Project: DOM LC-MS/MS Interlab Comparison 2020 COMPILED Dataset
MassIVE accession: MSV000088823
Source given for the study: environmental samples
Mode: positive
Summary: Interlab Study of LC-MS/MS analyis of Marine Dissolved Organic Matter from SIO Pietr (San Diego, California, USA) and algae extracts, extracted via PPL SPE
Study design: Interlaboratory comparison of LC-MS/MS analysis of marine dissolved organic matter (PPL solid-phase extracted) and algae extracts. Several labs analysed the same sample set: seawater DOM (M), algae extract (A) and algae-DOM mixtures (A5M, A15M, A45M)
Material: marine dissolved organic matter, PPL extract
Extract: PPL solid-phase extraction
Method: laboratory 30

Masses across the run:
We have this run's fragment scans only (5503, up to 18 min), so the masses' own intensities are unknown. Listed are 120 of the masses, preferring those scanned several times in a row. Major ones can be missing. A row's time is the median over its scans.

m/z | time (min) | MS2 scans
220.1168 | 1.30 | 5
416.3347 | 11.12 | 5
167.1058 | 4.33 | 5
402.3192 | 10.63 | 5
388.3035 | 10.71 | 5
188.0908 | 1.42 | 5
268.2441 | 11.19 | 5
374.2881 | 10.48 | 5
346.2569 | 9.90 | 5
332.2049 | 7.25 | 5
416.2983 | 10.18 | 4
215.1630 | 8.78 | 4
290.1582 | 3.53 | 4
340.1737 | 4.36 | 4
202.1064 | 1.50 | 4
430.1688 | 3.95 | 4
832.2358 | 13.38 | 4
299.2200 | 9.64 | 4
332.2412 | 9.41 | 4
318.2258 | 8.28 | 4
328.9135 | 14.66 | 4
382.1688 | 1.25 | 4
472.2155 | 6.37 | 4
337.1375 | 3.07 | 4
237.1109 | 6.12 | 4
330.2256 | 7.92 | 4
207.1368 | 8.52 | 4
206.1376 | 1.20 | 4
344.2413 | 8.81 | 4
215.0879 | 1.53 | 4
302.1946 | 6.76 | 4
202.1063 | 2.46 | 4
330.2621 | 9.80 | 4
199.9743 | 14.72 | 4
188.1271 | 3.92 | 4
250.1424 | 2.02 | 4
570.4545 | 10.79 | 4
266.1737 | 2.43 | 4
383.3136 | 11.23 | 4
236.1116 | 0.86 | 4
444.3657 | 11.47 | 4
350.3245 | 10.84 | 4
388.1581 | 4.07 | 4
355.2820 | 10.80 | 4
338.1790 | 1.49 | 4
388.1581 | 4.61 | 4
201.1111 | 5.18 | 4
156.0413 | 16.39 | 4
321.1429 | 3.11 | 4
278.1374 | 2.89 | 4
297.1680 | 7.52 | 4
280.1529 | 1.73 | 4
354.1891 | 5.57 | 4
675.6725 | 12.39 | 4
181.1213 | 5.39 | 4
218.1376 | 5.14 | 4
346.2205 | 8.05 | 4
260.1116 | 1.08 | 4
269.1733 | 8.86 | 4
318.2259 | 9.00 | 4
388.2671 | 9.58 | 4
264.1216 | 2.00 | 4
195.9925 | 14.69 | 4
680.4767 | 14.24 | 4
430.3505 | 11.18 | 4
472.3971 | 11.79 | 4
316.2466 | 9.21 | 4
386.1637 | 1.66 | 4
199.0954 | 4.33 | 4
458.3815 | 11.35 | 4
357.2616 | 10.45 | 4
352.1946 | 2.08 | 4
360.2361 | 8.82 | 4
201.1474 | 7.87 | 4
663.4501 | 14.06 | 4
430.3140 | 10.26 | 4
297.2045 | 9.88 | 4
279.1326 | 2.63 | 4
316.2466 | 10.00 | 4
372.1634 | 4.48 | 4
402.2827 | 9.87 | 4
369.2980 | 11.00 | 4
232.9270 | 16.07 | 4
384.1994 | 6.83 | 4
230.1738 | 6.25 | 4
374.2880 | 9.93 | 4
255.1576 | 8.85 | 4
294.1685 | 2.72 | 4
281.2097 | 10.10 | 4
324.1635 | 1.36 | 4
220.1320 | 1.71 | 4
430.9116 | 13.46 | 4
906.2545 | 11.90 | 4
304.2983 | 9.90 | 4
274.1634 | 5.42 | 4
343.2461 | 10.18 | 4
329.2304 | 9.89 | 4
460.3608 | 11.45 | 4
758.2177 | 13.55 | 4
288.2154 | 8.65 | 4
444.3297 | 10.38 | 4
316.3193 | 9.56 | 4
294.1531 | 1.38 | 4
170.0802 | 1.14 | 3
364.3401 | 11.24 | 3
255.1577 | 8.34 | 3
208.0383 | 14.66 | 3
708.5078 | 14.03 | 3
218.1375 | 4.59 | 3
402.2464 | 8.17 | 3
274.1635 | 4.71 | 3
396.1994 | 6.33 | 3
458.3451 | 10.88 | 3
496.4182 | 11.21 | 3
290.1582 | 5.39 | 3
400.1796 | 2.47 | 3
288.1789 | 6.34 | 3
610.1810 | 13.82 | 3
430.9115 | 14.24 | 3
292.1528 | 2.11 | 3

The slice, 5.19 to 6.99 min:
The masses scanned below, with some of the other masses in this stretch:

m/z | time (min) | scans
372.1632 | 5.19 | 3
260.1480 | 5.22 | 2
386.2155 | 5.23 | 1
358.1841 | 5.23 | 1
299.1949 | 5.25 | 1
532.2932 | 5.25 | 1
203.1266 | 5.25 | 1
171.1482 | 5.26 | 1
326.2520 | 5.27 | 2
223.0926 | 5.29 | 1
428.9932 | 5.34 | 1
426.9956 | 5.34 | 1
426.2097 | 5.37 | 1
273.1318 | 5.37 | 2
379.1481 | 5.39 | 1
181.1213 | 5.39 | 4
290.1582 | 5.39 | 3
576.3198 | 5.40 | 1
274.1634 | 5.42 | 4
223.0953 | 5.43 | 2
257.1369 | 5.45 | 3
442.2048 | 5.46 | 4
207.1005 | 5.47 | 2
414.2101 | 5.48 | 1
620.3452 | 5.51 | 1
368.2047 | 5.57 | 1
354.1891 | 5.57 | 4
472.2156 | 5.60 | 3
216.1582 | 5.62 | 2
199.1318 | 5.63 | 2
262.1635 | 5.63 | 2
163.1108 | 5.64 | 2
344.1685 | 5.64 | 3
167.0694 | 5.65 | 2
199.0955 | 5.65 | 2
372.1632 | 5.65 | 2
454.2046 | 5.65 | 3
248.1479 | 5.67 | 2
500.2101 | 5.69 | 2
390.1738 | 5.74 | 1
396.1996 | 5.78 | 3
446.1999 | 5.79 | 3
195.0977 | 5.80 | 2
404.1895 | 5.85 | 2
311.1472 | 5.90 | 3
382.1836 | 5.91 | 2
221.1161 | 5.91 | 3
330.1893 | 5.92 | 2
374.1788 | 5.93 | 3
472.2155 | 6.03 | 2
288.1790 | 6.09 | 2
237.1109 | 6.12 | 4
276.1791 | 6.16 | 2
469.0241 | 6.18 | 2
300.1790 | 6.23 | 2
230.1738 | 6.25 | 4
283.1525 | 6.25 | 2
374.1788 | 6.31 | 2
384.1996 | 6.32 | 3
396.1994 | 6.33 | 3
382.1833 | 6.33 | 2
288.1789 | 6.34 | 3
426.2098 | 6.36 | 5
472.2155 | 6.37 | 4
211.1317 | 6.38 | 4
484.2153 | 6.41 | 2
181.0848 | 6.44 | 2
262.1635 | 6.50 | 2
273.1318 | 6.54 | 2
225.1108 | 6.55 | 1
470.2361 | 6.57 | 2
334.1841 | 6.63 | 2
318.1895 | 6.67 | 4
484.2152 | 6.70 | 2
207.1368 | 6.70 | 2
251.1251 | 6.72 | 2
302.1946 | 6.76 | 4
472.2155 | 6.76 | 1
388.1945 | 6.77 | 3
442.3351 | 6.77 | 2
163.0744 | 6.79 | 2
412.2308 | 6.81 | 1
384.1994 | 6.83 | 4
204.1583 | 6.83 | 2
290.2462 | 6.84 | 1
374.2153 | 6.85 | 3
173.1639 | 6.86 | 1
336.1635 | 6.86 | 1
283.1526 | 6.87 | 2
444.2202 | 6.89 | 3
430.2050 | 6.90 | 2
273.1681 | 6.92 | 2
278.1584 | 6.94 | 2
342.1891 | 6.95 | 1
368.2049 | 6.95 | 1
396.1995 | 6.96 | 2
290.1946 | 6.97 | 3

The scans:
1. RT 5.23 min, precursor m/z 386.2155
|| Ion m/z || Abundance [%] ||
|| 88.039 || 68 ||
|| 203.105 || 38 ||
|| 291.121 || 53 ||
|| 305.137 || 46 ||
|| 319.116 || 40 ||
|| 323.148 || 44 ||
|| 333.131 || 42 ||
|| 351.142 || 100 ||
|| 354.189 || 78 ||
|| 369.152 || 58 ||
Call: Likely formula C19H31NO7 ([M+H]+, ion C19H32NO7+).
Peak formulas, by exact mass:
  88.039 = C3H6NO2+
  203.105 = C13H15O2+
  291.121 = C16H19O5+
  305.137 = C17H21O5+
  323.148 = C17H23O6+
  354.189 = C18H28NO6+

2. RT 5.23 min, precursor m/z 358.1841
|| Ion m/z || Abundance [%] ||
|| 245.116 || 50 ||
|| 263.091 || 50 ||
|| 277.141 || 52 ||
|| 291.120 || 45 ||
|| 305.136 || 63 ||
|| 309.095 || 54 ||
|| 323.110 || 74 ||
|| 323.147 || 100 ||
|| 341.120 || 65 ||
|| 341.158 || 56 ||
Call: Likely formula C17H24O7 ([M+NH4]+, ion C17H28NO7+).
Peak formulas, by exact mass:
  245.116 = C15H17O3+
  263.091 = C14H15O5+
  277.141 = C16H21O4+
  291.120 = C16H19O5+
  305.136 = C17H21O5+
  323.147 = C17H23O6+
  341.158 = C17H25O7+

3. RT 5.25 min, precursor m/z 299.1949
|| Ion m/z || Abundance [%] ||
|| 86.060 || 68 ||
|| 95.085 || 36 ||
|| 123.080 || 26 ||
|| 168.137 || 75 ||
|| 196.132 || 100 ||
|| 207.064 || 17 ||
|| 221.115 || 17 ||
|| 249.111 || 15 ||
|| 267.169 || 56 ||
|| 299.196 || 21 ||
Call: Best ion formula, uncertain: C15H27N2O4+. This ion alone may not settle the call.
Peak formulas, by exact mass:
  86.060 = C4H8NO+
  95.085 = C7H11+
  123.080 = C8H11O+
  168.137 = C10H18NO+
  196.132 = C11H18NO2+
  221.115 = C13H17O3+
  267.169 = C14H23N2O3+
  299.196 = C15H27N2O4+ precursor

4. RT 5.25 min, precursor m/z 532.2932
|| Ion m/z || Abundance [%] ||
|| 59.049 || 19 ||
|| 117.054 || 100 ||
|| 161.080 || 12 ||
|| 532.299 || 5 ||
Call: [M+NH4]+ of C22H42O13, probably COC(=O)COCCOCCOCCOCCOCCOCCOCCOCCOCC(=O)OC. Likely class: Carboxylic acids and derivatives.
Peak formulas, by exact mass:
  59.049 = C3H7O+
  117.054 = C5H9O3+ (*CCOCC(=O)OC)
  161.080 = C7H13O4+ (*CCOCCOCC(=O)OC)
  532.299 = C22H46NO13+ precursor
Candidates for C22H42O13 [M+NH4]+, with the chance of each:
  COC(=O)COCCOCCOCCOCCOCCOCCOCCOCCOCC(=O)OC 0.74
  O=C(O)CCOCCOCCOCCOCCOCCOCCOCCOCCOCCC(=O)O 0.03
  other 0.23

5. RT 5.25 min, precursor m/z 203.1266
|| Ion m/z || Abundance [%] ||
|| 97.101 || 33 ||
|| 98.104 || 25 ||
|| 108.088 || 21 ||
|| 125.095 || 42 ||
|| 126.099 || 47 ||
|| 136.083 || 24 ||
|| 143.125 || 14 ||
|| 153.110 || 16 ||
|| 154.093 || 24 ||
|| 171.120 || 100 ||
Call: The ion is C10H19O4+. Much of the strong signal is not assigned to this ion.

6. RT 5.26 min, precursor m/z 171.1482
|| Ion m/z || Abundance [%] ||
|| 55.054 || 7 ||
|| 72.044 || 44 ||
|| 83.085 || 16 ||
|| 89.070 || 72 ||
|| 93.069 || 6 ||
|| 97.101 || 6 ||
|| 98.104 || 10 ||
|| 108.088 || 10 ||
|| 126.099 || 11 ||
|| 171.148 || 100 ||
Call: Tentatively 3-Cyclohexyl-1,1-dimethylurea, CN(C)C(=O)NC1CCCCC1 or a related isomer (C9H18N2O, [M+H]+).
Peak formulas, by exact mass:
  55.054 = C4H7+
  72.044 = C3H6NO+
  83.085 = C6H11+
  89.070 = C3H9N2O+
  93.069 = C7H9+
  97.101 = C7H13+
  171.148 = C9H19N2O+ precursor
Candidates for C9H18N2O [M+H]+, with the chance of each:
  3-Cyclohexyl-1,1-dimethylurea, CN(C)C(=O)NC1CCCCC1 0.30
  other 0.70

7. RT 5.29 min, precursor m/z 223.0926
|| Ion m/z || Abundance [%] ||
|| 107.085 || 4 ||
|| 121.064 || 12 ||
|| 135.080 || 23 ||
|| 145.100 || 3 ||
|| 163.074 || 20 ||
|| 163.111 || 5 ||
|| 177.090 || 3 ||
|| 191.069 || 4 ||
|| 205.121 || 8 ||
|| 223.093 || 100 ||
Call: Likely formula C10H16O4 ([M+Na]+, ion C10H16NaO4+).
Peak formulas, by exact mass:
  107.085 = C8H11+
  121.064 = C8H9O+
  135.080 = C9H11O+
  163.074 = C10H11O2+
  223.093 = C10H16NaO4+ precursor
Candidates for C10H16O4 [M+Na]+, with the chance of each:
  Camphoric acid, CC1(C(=O)O)CCC(C(=O)O)C1(C)C 0.10
  other 0.90

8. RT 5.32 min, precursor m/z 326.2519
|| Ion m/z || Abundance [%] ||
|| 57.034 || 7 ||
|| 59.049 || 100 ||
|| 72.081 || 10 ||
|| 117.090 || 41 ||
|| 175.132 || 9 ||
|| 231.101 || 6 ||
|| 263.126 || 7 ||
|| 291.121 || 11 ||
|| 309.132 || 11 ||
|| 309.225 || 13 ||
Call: Likely PPG (5), CC(O)COC(C)COC(C)COC(C)COC(C)CO or a close isomer (C15H32O6, [M+NH4]+).
Peak formulas, by exact mass:
  57.034 = C3H5O+
  59.049 = C3H7O+
  117.090 = C6H13O2+
  175.132 = C9H19O3+
  309.225 = C15H33O6+
Candidates for C15H32O6 [M+NH4]+, with the chance of each:
  PPG (5), CC(O)COC(C)COC(C)COC(C)COC(C)CO 0.41
  OCCCOCCCOCCCOCCCOCCCO 0.07
  CC(O)COC(C)COCC(C)OCC(C)OCC(C)O 0.05
  CC(O)COCC(C)OC(C)COCC(C)OC(C)CO 0.04
  other 0.43

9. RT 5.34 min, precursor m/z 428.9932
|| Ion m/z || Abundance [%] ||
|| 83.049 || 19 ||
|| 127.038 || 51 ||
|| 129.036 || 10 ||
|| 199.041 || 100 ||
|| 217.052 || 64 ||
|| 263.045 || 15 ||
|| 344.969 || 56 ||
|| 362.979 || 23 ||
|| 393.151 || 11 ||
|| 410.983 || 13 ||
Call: Neutral losses: H2O to 410.983. By mass alone: 127.038 C6H7O3+, 83.049 C5H7O+. No confident formula. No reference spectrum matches.

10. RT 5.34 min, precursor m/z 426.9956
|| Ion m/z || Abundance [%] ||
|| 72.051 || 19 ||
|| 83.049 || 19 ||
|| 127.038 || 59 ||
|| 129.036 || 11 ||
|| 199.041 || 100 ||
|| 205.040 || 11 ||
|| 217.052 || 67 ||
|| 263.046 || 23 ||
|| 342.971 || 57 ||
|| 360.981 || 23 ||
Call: By mass alone: 127.038 C6H7O3+, 83.049 C5H7O+. No confident formula. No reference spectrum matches.

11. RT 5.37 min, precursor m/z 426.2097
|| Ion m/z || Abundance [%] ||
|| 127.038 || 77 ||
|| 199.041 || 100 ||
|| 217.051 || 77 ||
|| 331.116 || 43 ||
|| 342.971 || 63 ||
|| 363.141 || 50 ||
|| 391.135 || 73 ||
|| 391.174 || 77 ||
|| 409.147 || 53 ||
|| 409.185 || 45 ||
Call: The ion is C21H32NO8+.

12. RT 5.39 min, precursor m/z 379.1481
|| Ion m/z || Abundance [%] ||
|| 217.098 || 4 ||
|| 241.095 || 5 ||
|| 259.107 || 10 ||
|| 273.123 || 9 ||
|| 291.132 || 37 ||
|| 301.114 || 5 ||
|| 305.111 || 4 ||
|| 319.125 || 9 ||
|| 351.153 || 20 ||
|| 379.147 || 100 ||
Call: Best ion formula, uncertain: C18H23N2O7+.
Peak formulas, by exact mass:
  273.123 = C15H17N2O3+
  291.132 = C15H19N2O4+
  301.114 = C13H19NO7+•
  305.111 = C15H17N2O5+
  351.153 = C17H23N2O6+
  379.147 = C18H23N2O7+ precursor

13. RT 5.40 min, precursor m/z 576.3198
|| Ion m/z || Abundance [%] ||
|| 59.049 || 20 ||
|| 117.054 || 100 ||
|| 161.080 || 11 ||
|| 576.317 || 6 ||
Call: Tentatively COC(=O)COCCOCCOCCOCCOCCOCCOCCOCCOCCOCC(=O)OC (C24H46O14, [M+NH4]+). Likely class: Carboxylic acids and derivatives.
Peak formulas, by exact mass:
  59.049 = C3H7O+
  117.054 = C5H9O3+
  161.080 = C7H13O4+
  576.317 = C24H50NO14+ precursor
Candidates for C24H46O14 [M+NH4]+, with the chance of each:
  COC(=O)COCCOCCOCCOCCOCCOCCOCCOCCOCCOCC(=O)OC 0.55
  O=C(O)CCOCCOCCOCCOCCOCCOCCOCCOCCOCCOCCC(=O)O 0.08
  other 0.37

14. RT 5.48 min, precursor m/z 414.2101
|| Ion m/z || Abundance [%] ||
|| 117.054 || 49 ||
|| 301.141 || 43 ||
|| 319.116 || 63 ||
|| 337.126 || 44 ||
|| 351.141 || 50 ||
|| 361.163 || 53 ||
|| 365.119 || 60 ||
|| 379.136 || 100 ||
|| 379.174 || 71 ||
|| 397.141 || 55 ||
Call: Likely formula C20H28O8 ([M+NH4]+, ion C20H32NO8+).
Peak formulas, by exact mass:
  117.054 = C5H9O3+
  301.141 = C18H21O4+
  319.116 = C17H19O6+
  337.126 = C17H21O7+
  351.141 = C18H23O7+
  361.163 = C20H25O6+
  379.174 = C20H27O7+

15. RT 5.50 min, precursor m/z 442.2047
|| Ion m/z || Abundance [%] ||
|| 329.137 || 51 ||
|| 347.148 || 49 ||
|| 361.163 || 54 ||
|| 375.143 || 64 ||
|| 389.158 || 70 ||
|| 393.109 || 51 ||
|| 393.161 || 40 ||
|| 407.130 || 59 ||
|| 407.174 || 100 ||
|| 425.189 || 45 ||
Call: Likely formula C21H28O9 ([M+NH4]+, ion C21H32NO9+).

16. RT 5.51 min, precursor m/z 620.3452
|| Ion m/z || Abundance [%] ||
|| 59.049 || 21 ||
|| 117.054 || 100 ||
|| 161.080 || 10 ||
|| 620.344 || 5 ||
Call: Tentatively COC(=O)COCCOCCOCCOCCOCCOCCOCCOCCOCCOCCOCC(=O)OC (C26H50O15, [M+NH4]+). Likely class: Carboxylic acids and derivatives.
Peak formulas, by exact mass:
  59.049 = C3H7O+
  117.054 = C5H9O3+
  161.080 = C7H13O4+
  620.344 = C26H54NO15+ precursor
Candidates for C26H50O15 [M+NH4]+, with the chance of each:
  COC(=O)COCCOCCOCCOCCOCCOCCOCCOCCOCCOCCOCC(=O)OC 0.60
  O=C(O)CCOCCOCCOCCOCCOCCOCCOCCOCCOCCOCCOCCC(=O)O 0.04
  other 0.36

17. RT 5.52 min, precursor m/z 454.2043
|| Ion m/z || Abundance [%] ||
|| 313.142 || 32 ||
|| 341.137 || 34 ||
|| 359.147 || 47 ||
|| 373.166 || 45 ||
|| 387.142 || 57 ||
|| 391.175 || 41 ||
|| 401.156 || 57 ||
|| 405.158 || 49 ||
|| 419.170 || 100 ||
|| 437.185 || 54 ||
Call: Likely formula C22H28O9 ([M+NH4]+, ion C22H32NO9+).
Peak formulas, by exact mass:
  313.142 = C19H21O4+
  341.137 = C20H21O5+
  359.147 = C20H23O6+
  387.142 = C21H23O7+

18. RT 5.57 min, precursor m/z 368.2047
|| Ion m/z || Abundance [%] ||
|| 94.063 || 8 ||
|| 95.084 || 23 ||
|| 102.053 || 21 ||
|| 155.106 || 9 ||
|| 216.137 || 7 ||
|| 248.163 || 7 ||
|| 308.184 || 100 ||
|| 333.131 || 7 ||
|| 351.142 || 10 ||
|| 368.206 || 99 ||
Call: Likely formula C19H29NO6 ([M+H]+, ion C19H30NO6+).
Peak formulas, by exact mass:
  155.106 = C9H15O2+
  216.137 = C14H18NO+
  248.163 = C15H22NO2+
  308.184 = C17H26NO4+
  368.206 = C19H30NO6+ precursor

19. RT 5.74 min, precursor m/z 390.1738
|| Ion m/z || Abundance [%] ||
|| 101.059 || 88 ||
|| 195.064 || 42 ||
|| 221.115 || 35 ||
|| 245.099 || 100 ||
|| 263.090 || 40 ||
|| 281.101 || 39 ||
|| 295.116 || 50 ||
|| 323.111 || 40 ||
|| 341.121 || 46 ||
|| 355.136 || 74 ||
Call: The ion is C17H28NO9+.
Peak formulas, by exact mass:
  101.059 = C5H9O2+
  195.064 = C10H11O4+
  221.115 = C13H17O3+
  263.090 = C14H15O5+
  281.101 = C14H17O6+
  295.116 = C15H19O6+
  323.111 = C16H19O7+
  341.121 = C16H21O8+
  355.136 = C17H23O8+

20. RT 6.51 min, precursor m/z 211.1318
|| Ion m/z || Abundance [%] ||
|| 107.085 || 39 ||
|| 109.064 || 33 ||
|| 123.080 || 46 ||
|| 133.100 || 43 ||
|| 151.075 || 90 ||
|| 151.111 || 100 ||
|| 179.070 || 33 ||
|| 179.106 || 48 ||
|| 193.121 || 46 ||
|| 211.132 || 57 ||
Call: The ion is C12H19O3+.
Peak formulas, by exact mass:
  107.085 = C8H11+
  109.064 = C7H9O+
  123.080 = C8H11O+
  133.100 = C10H13+
  151.075 = C9H11O2+
  151.111 = C10H15O+
  179.106 = C11H15O2+
  193.121 = C12H17O2+
  211.132 = C12H19O3+ precursor

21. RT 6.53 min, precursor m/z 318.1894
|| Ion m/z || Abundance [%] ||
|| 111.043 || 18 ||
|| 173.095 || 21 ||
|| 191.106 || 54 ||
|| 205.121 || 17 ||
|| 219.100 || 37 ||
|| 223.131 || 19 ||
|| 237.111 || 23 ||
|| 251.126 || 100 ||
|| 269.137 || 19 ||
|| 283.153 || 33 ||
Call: Likely formula C15H24O6 ([M+NH4]+, ion C15H28NO6+).
Peak formulas, by exact mass:
  111.043 = C6H7O2+
  173.095 = C12H13O+
  191.106 = C12H15O2+
  205.121 = C13H17O2+
  219.100 = C13H15O3+
  223.131 = C13H19O3+
  237.111 = C13H17O4+
  251.126 = C14H19O4+
  269.137 = C14H21O5+
  283.153 = C15H23O5+

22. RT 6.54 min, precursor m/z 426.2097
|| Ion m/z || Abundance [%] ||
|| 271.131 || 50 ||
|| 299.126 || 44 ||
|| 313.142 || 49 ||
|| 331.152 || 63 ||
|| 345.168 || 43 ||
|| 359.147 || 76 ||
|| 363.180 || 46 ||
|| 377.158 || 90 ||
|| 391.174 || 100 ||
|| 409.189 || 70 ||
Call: Likely formula C21H28O8 ([M+NH4]+, ion C21H32NO8+).
Peak formulas, by exact mass:
  299.126 = C18H19O4+
  313.142 = C19H21O4+
  331.152 = C19H23O5+
  345.168 = C20H25O5+
  359.147 = C20H23O6+
  377.158 = C20H25O7+
  391.174 = C21H27O7+

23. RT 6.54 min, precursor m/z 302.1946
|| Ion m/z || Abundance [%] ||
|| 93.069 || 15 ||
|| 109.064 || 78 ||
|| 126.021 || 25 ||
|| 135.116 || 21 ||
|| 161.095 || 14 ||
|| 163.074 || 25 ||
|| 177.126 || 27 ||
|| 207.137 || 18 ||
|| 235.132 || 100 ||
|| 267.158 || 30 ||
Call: Likely formula C15H24O5 ([M+NH4]+, ion C15H28NO5+).
Peak formulas, by exact mass:
  93.069 = C7H9+
  109.064 = C7H9O+
  135.116 = C10H15+
  161.095 = C11H13O+
  163.074 = C10H11O2+
  177.126 = C12H17O+
  207.137 = C13H19O2+
  235.132 = C14H19O3+
  267.158 = C15H23O4+

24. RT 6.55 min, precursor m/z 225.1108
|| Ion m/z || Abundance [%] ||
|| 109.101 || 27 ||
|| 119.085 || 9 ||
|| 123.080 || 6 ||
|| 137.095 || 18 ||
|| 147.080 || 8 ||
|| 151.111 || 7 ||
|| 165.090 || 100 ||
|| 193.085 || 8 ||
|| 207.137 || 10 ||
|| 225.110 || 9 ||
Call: The ion is C12H17O4+.
Peak formulas, by exact mass:
  109.101 = C8H13+
  119.085 = C9H11+
  123.080 = C8H11O+
  137.095 = C9H13O+
  147.080 = C10H11O+
  151.111 = C10H15O+
  165.090 = C10H13O2+
  193.085 = C11H13O3+
  225.110 = C12H17O4+ precursor

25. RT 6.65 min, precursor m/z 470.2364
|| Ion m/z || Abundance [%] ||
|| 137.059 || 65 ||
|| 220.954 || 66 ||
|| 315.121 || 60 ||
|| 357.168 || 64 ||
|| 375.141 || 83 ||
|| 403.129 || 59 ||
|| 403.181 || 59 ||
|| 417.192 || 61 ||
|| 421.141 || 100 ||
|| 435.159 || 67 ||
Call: The ion is C23H36NO9+. A better scan would help confirm this.

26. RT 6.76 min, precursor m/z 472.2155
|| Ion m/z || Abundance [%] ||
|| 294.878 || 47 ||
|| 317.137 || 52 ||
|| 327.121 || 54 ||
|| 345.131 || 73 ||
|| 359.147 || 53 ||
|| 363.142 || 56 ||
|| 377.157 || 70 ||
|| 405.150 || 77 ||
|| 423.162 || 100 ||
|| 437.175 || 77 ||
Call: Likely formula C22H30O10 ([M+NH4]+, ion C22H34NO10+).
Peak formulas, by exact mass:
  327.121 = C19H19O5+
  345.131 = C19H21O6+
  359.147 = C20H23O6+
  363.142 = C19H23O7+
  377.157 = C20H25O7+
  423.162 = C21H27O9+

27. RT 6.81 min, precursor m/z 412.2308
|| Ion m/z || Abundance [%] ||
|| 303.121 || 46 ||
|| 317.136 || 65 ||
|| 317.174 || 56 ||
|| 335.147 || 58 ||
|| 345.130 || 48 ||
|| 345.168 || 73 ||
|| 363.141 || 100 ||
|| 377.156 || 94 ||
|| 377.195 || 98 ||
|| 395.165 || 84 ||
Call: Likely formula C21H30O7 ([M+NH4]+, ion C21H34NO7+).

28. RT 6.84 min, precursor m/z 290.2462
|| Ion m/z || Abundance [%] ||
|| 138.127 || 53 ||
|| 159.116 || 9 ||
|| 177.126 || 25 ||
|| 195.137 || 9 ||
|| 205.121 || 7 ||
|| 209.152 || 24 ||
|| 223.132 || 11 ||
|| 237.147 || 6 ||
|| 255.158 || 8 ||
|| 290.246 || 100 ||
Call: The ion is C19H32NO+.
Peak formulas, by exact mass:
  138.127 = C9H16N+
  159.116 = C12H15+
  177.126 = C12H17O+
  290.246 = C19H32NO+ precursor

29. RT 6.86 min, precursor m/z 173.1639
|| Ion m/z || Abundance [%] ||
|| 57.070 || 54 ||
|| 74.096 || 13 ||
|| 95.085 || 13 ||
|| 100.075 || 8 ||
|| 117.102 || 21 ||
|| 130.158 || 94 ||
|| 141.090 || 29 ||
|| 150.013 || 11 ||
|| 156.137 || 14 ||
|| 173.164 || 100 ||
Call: Likely formula C9H20N2O ([M+H]+, ion C9H21N2O+).
Peak formulas, by exact mass:
  57.070 = C4H9+
  74.096 = C4H12N+
  95.085 = C7H11+
  100.075 = C5H10NO+
  117.102 = C5H13N2O+
  130.158 = C8H20N+
  156.137 = C9H18NO+
  173.164 = C9H21N2O+ precursor
Candidates for C9H20N2O [M+H]+, with the chance of each:
  1,1-dibutylurea, CCCCN(CCCC)C(N)=O 0.26
  other 0.74

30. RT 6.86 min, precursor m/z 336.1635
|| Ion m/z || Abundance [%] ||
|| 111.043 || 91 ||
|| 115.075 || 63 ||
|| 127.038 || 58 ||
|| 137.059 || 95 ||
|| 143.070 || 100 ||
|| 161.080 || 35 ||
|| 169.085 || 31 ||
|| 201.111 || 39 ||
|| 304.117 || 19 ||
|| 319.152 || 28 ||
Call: Likely formula C14H22O8 ([M+NH4]+, ion C14H26NO8+).
Peak formulas, by exact mass:
  111.043 = C6H7O2+
  115.075 = C6H11O2+
  127.038 = C6H7O3+
  137.059 = C8H9O2+
  143.070 = C7H11O3+
  161.080 = C7H13O4+
  169.085 = C9H13O3+
  201.111 = C10H17O4+

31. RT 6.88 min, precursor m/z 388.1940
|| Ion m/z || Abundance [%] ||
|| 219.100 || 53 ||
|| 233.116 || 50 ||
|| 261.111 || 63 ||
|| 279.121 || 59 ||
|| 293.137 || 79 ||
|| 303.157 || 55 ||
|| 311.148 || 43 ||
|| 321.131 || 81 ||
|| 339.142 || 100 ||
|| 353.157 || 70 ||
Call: Likely formula C18H26O8 ([M+NH4]+, ion C18H30NO8+).
Peak formulas, by exact mass:
  261.111 = C15H17O4+
  279.121 = C15H19O5+
  293.137 = C16H21O5+
  311.148 = C16H23O6+
  321.131 = C17H21O6+
  339.142 = C17H23O7+
  353.157 = C18H25O7+

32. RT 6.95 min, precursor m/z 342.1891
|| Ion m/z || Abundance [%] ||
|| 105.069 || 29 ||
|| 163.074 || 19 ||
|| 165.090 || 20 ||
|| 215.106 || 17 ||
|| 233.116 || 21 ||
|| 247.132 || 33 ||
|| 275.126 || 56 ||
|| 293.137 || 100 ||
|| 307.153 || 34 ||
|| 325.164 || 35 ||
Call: The ion is C17H28NO6+.
Peak formulas, by exact mass:
  105.069 = C8H9+
  163.074 = C10H11O2+
  165.090 = C10H13O2+
  215.106 = C14H15O2+
  233.116 = C14H17O3+
  247.132 = C15H19O3+
  275.126 = C16H19O4+
  293.137 = C16H21O5+
  307.153 = C17H23O5+
  325.164 = C17H25O6+

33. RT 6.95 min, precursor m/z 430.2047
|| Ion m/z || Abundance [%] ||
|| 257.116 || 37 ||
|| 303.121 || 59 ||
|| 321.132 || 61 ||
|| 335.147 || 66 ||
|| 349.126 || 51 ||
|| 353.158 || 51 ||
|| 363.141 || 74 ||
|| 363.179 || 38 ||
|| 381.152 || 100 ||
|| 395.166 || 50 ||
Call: The ion is C20H32NO9+.
Peak formulas, by exact mass:
  303.121 = C17H19O5+
  321.132 = C17H21O6+
  335.147 = C18H23O6+
  349.126 = C18H21O7+
  353.158 = C18H25O7+
  363.141 = C19H23O7+
  381.152 = C19H25O8+

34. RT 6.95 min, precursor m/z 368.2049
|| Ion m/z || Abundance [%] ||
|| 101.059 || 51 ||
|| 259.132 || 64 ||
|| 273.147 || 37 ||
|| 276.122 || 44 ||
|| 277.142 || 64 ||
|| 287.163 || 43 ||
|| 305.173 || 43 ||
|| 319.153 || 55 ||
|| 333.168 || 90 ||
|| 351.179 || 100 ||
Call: The ion is C19H30NO6+.
Peak formulas, by exact mass:
  101.059 = C5H9O2+
  259.132 = C16H19O3+
  273.147 = C17H21O3+
  277.142 = C16H21O4+
  287.163 = C18H23O3+
  305.173 = C18H25O4+
  319.153 = C18H23O5+
  333.168 = C19H25O5+
  351.179 = C19H27O6+

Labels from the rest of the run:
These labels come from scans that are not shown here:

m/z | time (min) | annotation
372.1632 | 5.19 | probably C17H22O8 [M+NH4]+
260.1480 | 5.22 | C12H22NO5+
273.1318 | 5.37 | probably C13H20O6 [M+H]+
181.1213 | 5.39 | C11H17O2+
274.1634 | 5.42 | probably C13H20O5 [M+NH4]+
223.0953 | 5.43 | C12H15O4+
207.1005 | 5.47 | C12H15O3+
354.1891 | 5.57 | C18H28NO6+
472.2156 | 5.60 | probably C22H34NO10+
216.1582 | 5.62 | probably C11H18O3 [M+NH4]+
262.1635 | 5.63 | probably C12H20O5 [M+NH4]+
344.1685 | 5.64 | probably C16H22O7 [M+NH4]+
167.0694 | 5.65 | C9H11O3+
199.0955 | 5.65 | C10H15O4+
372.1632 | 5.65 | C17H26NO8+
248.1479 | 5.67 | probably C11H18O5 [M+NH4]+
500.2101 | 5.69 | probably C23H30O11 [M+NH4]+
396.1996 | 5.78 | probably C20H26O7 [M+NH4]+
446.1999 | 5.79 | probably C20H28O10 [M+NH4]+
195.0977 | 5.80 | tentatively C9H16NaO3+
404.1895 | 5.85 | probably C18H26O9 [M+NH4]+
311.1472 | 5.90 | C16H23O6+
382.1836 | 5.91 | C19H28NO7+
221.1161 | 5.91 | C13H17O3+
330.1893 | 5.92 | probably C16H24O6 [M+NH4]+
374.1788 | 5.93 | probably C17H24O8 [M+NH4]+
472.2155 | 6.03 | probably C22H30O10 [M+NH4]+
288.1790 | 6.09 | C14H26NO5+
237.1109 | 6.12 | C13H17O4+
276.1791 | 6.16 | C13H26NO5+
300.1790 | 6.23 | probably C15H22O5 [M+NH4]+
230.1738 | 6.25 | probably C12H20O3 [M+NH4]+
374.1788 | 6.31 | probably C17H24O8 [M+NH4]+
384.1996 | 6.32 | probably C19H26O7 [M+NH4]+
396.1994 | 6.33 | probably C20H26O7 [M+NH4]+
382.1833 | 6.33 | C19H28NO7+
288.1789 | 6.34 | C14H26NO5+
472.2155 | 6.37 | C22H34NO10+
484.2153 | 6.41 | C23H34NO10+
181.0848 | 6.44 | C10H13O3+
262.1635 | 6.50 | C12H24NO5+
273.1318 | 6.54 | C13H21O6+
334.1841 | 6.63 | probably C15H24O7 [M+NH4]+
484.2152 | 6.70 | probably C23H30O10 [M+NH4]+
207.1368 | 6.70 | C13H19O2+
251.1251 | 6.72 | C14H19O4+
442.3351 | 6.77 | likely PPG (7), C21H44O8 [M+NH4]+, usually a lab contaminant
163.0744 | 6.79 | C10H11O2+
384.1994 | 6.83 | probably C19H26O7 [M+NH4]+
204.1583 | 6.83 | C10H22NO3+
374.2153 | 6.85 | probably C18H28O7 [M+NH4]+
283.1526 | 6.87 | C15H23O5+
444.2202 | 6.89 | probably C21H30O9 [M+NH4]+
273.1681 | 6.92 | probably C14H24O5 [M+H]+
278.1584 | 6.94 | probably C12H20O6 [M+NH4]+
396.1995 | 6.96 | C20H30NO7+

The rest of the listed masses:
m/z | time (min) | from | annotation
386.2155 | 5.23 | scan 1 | probably C19H31NO7 [M+H]+
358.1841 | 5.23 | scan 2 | probably C17H24O7 [M+NH4]+
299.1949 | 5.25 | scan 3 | tentatively C15H27N2O4+
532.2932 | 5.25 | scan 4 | likely COC(=O)COCCOCCOCCOCCOCCOCCOCCOCCOCC(=O)OC, C22H42O13 [M+NH4]+, usually a lab contaminant
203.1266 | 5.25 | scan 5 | probably C10H19O4+ (the spectrum may be mixed)
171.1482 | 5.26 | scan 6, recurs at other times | tentatively 3-Cyclohexyl-1,1-dimethylurea or an isomer, C9H18N2O [M+H]+ (perhaps background, or a peak's tail)
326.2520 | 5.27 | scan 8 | likely PPG (5) or an isomer, C15H32O6 [M+NH4]+, usually a lab contaminant
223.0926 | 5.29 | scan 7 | probably C10H16O4 [M+Na]+
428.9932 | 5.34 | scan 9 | unknown
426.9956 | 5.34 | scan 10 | unknown
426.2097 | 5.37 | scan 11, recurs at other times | probably C21H32NO8+ (perhaps background, or a peak's tail)
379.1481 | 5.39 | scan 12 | tentatively C18H23N2O7+
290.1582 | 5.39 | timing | probably [M+NH4]+ of the molecule that gives 273.1318 (C13H20O6)
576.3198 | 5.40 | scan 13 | tentatively COC(=O)COCCOCCOCCOCCOCCOCCOCCOCCOCCOCC(=O)OC, C24H46O14 [M+NH4]+, usually a lab contaminant
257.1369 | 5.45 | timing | probably [M+H]+ of the molecule that gives 274.1634 (C13H20O5)
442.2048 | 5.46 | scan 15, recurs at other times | probably C21H28O9 [M+NH4]+ (perhaps background, or a peak's tail)
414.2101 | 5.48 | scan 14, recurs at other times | probably C20H28O8 [M+NH4]+ (perhaps background, or a peak's tail)
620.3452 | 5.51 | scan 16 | tentatively COC(=O)COCCOCCOCCOCCOCCOCCOCCOCCOCCOCCOCC(=O)OC, C26H50O15 [M+NH4]+, usually a lab contaminant
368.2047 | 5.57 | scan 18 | probably C19H29NO6 [M+H]+
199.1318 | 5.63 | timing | probably [M+H]+ of the molecule that gives 216.1582 (C11H18O3)
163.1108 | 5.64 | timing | probably [M+H-2H2O]+ of the molecule that gives 216.1582 (C11H18O3)
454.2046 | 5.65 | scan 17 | probably C22H28O9 [M+NH4]+
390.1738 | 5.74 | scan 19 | C17H28NO9+
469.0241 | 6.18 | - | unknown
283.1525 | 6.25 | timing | probably [M+H]+ of the molecule that gives 300.1790 (C15H22O5)
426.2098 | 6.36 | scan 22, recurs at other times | probably C21H28O8 [M+NH4]+ (perhaps background, or a peak's tail)
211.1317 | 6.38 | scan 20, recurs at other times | C12H19O3+ (perhaps background, or a peak's tail)
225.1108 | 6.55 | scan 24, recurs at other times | C12H17O4+ (perhaps background, or a peak's tail)
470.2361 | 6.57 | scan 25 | probably C23H36NO9+
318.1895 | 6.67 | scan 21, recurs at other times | probably C15H24O6 [M+NH4]+ (perhaps background, or a peak's tail)
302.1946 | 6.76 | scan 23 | probably C15H24O5 [M+NH4]+
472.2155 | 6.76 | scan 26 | probably C22H30O10 [M+NH4]+
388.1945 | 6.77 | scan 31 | probably C18H26O8 [M+NH4]+
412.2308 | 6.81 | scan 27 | probably C21H30O7 [M+NH4]+
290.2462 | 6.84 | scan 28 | C19H32NO+
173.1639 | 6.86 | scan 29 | probably C9H20N2O [M+H]+
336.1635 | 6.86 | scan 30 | probably C14H22O8 [M+NH4]+
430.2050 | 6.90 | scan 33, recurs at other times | C20H32NO9+ (perhaps background, or a peak's tail)
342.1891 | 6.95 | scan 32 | C17H28NO6+
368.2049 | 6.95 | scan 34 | C19H30NO6+
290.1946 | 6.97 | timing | probably [M+NH4]+ of the molecule that gives 273.1681 (C14H24O5)

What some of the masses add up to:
- At 5.37 min, 2 masses probably come from one molecule, C13H20O6: 273.1318 [M+H]+ and 290.1582 [M+NH4]+.
- At 5.42 min, 2 masses probably come from one molecule, C13H20O5: 274.1634 [M+NH4]+ and 257.1369 [M+H]+.
- At 5.62 min, 3 masses probably come from one molecule, C11H18O3: 216.1582 [M+NH4]+, 199.1318 [M+H]+ and 163.1108 [M+H-2H2O]+.
- At 6.23 min, 2 masses probably come from one molecule, C15H22O5: 300.1790 [M+NH4]+ and 283.1525 [M+H]+.
- At 6.92 min, 2 masses probably come from one molecule, C14H24O5: 273.1681 [M+H]+ and 290.1946 [M+NH4]+.